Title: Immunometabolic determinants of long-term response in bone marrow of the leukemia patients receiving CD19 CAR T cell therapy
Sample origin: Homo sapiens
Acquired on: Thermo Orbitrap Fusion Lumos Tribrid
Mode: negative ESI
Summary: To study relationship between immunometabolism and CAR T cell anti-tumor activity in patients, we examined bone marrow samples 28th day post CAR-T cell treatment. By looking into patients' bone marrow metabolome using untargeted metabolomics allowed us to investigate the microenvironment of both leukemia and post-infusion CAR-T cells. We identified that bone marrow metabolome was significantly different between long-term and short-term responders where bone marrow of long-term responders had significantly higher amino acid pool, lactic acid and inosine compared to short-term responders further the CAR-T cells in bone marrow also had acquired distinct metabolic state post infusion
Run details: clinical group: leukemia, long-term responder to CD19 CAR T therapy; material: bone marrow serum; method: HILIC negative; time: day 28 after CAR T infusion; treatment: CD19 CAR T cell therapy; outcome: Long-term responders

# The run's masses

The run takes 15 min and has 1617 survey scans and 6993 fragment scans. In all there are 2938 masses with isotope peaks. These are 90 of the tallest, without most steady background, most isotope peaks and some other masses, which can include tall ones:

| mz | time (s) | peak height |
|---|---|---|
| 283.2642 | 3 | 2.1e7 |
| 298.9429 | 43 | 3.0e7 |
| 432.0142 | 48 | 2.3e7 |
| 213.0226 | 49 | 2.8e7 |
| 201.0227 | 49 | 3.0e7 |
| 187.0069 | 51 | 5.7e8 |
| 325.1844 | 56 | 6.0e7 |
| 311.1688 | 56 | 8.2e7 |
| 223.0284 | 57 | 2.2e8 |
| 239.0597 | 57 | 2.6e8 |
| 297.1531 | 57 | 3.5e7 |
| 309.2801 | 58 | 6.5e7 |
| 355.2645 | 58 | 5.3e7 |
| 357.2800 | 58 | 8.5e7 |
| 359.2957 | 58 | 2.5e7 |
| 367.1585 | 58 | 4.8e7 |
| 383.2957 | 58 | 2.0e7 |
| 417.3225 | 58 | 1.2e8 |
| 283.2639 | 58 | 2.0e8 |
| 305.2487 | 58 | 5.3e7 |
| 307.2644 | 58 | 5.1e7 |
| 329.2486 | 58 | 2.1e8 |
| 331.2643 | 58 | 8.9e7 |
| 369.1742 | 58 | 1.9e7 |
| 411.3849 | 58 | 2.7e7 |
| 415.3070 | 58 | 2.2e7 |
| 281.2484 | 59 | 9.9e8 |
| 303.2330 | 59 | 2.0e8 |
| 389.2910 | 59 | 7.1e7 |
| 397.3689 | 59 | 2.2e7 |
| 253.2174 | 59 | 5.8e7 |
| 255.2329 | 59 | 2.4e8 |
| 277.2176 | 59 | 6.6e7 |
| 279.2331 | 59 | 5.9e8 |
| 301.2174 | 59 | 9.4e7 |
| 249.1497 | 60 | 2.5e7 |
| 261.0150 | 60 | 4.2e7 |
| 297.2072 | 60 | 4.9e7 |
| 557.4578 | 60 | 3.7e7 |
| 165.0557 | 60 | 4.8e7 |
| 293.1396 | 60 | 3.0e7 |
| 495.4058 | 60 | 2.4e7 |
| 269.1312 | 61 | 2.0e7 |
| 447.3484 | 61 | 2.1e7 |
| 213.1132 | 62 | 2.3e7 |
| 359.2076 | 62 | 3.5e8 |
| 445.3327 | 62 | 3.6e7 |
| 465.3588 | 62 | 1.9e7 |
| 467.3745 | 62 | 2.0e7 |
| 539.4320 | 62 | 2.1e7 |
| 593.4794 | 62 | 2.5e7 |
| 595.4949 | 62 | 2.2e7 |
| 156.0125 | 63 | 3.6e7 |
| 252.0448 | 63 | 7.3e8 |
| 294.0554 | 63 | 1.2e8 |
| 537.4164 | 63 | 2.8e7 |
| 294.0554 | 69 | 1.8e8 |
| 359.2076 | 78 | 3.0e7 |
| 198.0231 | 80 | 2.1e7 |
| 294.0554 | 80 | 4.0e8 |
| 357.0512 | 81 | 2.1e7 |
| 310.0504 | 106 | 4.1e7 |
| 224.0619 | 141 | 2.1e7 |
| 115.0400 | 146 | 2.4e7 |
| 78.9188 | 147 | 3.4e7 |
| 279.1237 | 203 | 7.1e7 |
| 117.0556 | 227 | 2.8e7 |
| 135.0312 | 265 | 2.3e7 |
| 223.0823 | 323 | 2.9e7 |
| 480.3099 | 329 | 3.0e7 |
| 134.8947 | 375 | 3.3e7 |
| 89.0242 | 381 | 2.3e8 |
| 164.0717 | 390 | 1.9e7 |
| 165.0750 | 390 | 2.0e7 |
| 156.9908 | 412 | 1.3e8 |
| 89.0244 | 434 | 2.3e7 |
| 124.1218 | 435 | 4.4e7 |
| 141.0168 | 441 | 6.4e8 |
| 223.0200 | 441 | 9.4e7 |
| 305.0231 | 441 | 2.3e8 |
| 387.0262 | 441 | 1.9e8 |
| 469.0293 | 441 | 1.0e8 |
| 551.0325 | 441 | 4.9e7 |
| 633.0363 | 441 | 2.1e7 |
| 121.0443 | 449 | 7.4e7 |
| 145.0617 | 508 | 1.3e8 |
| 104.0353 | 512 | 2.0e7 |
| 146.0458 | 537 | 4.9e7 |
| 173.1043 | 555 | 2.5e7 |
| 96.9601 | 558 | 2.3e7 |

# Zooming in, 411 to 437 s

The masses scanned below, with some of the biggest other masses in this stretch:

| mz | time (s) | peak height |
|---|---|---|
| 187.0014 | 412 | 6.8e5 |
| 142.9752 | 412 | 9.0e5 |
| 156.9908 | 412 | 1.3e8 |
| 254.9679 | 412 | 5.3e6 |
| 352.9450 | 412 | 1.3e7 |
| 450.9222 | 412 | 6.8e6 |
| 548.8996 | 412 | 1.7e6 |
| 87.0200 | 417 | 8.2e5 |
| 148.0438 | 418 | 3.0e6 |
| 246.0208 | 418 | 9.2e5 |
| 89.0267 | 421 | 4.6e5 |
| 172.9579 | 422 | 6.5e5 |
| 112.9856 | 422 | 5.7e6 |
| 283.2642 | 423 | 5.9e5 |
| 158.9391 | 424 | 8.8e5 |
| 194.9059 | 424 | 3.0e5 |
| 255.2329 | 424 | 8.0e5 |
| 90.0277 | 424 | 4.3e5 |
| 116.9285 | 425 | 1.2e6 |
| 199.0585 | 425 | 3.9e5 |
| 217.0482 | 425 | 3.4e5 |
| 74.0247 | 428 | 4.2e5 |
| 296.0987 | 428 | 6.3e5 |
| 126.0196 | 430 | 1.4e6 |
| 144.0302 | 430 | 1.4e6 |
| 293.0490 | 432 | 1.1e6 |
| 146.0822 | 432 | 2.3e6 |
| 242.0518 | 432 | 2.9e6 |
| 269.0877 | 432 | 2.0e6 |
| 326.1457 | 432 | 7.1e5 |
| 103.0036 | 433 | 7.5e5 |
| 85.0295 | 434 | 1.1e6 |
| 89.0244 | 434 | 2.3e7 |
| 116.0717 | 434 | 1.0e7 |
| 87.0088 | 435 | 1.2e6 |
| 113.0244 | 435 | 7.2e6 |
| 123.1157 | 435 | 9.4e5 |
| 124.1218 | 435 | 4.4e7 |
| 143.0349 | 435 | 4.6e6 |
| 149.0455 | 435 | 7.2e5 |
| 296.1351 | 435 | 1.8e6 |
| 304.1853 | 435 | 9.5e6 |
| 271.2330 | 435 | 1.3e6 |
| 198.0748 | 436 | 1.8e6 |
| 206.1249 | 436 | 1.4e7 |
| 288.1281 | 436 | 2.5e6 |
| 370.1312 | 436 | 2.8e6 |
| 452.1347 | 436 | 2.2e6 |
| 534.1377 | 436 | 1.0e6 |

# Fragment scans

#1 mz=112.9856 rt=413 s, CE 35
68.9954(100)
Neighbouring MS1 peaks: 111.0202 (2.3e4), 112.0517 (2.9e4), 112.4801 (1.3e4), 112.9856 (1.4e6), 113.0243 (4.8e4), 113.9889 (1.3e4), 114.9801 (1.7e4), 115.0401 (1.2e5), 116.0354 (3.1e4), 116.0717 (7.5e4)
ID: [M-H]- of C2HF3O2; a weak lead is Trifluoroacetic acid, O=C(O)C(F)(F)F or something close to it. Estimated probability 0.52.
Candidates for C2HF3O2 [M-H]-, with the chance of each:
- Trifluoroacetic acid, O=C(O)C(F)(F)F: 0.49
- something else: 0.51
Peaks:
- 68.9954 CF3- (loss of CO2)

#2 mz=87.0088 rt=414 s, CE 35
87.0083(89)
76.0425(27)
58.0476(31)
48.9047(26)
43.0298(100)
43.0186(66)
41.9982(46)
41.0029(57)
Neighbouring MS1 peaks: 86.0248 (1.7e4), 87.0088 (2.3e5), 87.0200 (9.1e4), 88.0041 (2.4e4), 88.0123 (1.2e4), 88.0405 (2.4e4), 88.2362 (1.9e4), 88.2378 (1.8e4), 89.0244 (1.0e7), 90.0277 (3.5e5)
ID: Ion formula C3H3O3-; adduct and structure open. Much of the strong signal is not assigned to this ion.

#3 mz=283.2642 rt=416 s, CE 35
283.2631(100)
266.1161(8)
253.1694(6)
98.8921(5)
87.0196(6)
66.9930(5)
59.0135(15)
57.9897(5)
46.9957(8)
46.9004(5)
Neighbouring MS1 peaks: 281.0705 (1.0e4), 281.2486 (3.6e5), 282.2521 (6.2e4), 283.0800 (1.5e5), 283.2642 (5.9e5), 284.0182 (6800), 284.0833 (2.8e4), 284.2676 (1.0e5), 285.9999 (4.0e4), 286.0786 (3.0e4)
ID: C18H35O2-; most likely C18H36O2 as [M-H]-. No structure assigned.

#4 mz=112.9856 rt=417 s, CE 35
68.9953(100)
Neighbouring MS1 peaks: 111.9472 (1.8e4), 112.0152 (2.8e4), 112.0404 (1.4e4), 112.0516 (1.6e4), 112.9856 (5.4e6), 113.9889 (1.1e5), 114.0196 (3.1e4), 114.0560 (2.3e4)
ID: [M-H]- of C2HF3O2; a weak lead is Trifluoroacetic acid, O=C(O)C(F)(F)F or something close to it. Estimated probability 0.52.
Candidates for C2HF3O2 [M-H]-, with the chance of each:
- Trifluoroacetic acid, O=C(O)C(F)(F)F: 0.49
- something else: 0.51
Peaks:
- 68.9953 CF3- (loss of CO2)

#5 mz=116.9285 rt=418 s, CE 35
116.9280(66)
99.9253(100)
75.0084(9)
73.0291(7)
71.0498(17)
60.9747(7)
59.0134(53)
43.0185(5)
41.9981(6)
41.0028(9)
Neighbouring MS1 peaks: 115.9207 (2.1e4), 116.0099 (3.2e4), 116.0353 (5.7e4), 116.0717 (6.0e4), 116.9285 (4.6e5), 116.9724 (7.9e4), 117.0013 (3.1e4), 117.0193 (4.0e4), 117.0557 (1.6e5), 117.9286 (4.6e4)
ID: Reads as inorganic or metal-containing ion. A better scan would help confirm this. Estimated probability 0.78.

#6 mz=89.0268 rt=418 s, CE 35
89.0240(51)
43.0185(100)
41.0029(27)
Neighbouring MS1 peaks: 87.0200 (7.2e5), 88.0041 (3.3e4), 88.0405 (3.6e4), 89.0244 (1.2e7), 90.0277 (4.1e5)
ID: Best ion formula, uncertain: C2H3N2O2-. What was isolated is the M+2 isotope of that ion.

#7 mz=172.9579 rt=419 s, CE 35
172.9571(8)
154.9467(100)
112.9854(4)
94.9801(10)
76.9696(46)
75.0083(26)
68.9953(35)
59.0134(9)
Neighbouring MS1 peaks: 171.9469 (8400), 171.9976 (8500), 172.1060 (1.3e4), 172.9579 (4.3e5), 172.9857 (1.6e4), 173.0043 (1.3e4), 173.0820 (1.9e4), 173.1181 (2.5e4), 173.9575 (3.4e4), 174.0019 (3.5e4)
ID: Reads as inorganic or metal-containing ion. Estimated probability 0.80.

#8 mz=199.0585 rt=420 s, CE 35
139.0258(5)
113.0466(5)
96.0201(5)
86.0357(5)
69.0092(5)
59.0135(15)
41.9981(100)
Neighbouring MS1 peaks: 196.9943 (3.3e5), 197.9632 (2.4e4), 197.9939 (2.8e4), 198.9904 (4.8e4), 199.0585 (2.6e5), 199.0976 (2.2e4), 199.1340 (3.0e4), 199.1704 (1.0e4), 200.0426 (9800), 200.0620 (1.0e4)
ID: Best ion formula, uncertain: C5H7N6O3-. Estimated probability 0.85.
Peaks:
- 41.9981 CNO- (loss of C4H7N5O2)
- 69.0092 C2HN2O- (loss of C3H6N4O2)
- 96.0201 C3H2N3O- (loss of C2H5N3O2)
- 139.0258 C4H3N4O2- (loss of CH4N2O)

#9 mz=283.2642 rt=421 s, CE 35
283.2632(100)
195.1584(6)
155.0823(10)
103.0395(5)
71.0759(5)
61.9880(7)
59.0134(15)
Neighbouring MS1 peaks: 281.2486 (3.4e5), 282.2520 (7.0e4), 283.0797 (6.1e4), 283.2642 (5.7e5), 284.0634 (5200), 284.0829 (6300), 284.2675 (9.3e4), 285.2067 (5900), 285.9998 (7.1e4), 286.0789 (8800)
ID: Ion formula C18H35O2-; adduct and structure open.

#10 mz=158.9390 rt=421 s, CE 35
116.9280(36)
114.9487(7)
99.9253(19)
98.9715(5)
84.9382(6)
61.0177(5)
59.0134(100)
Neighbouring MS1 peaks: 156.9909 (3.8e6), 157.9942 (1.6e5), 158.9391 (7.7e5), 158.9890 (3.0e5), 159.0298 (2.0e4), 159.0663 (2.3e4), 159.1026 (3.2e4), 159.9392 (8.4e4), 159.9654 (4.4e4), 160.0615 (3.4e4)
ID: Reads as inorganic or metal-containing ion. A better scan would help confirm this. Estimated probability 0.78.

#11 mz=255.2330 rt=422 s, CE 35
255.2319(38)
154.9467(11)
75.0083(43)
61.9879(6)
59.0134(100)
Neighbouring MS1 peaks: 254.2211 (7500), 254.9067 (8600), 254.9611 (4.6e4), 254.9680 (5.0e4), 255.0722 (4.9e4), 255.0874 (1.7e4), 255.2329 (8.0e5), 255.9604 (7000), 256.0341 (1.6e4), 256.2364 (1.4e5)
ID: C16H31O2-; most likely C16H32O2 as [M-H]-. No structure assigned. Estimated probability 0.71.
Peaks:
- 59.0134 C2H3O2- (loss of C14H28)
- 255.2319 C16H31O2- (precursor)

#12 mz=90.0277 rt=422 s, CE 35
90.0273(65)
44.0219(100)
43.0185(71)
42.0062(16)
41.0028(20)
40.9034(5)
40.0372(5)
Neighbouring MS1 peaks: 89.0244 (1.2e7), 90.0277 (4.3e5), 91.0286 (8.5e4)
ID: Ion formula C3H5O3-; adduct and structure open. What was isolated is the M+1 isotope of that ion.

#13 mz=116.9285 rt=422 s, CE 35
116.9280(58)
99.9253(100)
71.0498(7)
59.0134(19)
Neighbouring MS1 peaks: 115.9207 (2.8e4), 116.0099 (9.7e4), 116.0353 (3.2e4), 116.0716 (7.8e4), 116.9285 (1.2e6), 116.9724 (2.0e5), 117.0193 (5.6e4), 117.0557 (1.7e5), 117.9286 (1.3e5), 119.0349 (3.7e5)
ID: Reads as inorganic or metal-containing ion. A better scan would help confirm this. Estimated probability 0.78.

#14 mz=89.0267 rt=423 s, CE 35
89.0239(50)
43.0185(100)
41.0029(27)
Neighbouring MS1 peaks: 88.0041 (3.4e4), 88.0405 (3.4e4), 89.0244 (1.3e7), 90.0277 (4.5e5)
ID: Best ion formula, uncertain: C2H3N2O2-. What was isolated is the M+2 isotope of that ion.

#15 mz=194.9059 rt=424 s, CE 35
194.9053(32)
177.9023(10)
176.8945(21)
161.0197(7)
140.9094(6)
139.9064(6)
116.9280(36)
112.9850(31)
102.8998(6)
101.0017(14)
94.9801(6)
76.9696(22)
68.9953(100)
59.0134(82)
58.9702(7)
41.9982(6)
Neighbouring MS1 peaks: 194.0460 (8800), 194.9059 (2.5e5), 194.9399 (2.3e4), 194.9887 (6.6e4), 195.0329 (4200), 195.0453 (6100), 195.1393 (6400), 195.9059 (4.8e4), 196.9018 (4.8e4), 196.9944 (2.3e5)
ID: Precursor loses H2O to 176.8945.

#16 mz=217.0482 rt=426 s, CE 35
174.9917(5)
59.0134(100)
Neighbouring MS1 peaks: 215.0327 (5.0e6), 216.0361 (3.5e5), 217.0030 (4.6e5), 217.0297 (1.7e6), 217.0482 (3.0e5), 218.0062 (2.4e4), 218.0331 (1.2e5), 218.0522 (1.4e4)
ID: Likely Mannitol, OCC(O)C(O)C(O)C(O)CO or a close isomer (C6H14O6, [M+Cl]-). Estimated probability 0.77. The spectrum may be mixed.
Peaks:
- 59.0134 C2H3O2-

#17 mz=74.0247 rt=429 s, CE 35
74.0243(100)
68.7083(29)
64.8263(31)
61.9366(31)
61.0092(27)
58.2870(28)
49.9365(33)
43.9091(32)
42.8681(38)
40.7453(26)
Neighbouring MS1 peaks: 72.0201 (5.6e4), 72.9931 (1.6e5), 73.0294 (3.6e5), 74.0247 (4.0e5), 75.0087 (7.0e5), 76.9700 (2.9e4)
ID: Best ion formula, uncertain: C2H4NO2-. Much of the strong signal is not assigned to this ion.

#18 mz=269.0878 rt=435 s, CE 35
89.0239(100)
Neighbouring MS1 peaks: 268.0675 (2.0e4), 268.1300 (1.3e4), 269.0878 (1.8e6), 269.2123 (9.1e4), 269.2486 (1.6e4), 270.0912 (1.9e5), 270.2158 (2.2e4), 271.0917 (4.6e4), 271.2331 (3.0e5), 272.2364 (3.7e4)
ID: Ion formula C9H17O9-; adduct and structure open. Estimated probability 0.99.
Peaks:
- 89.0239 C3H5O3- (loss of C6H12O6)

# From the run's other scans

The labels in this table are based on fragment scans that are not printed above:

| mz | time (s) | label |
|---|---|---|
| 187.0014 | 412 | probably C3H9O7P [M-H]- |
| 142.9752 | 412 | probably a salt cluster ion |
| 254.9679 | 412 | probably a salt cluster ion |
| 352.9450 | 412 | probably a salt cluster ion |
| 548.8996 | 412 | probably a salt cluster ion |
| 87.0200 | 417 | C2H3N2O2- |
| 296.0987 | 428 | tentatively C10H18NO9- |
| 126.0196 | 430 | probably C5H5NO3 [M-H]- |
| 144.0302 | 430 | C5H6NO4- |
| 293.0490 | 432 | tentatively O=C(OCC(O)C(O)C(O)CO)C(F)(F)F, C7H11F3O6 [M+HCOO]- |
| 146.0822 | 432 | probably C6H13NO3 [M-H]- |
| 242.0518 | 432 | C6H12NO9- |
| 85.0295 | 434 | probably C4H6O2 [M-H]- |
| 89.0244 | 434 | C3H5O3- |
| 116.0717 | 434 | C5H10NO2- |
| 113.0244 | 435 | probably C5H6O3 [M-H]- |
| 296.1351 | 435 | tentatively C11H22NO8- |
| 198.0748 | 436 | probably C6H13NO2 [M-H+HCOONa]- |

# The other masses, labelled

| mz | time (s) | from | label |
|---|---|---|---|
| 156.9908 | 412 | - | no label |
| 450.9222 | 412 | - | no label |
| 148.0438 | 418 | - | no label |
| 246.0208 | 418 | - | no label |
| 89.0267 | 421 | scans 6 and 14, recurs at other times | perhaps an isotope peak of C2H3N2O2- (perhaps background, or a peak's tail) |
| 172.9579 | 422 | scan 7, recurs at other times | probably an inorganic or metal-containing ion (perhaps background, or a peak's tail) |
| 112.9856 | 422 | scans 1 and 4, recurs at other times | tentatively Trifluoroacetic acid or an isomer, C2HF3O2 [M-H]-, usually a lab contaminant (perhaps background, or a peak's tail) |
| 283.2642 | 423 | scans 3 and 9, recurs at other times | probably C18H36O2 [M-H]- (perhaps background, or a peak's tail) |
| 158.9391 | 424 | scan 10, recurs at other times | probably an inorganic or metal-containing ion (perhaps background, or a peak's tail) |
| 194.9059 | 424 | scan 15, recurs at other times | no label (perhaps background, or a peak's tail) |
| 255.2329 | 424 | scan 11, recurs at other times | probably C16H32O2 [M-H]- (perhaps background, or a peak's tail) |
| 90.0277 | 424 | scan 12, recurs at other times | perhaps an isotope peak of C3H5O3- (perhaps background, or a peak's tail) |
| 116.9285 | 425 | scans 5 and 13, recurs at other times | probably an inorganic or metal-containing ion (perhaps background, or a peak's tail) |
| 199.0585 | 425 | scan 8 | tentatively C5H7N6O3- |
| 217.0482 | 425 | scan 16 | likely Mannitol or an isomer, C6H14O6 [M+Cl]- (the spectrum may be mixed) |
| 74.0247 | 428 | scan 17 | tentatively C2H4NO2- (the spectrum may be mixed) |
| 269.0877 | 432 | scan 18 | C9H17O9- |
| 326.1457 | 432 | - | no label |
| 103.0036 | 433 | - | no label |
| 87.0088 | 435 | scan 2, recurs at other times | probably C3H3O3- (the spectrum may be mixed) (perhaps background, or a peak's tail) |
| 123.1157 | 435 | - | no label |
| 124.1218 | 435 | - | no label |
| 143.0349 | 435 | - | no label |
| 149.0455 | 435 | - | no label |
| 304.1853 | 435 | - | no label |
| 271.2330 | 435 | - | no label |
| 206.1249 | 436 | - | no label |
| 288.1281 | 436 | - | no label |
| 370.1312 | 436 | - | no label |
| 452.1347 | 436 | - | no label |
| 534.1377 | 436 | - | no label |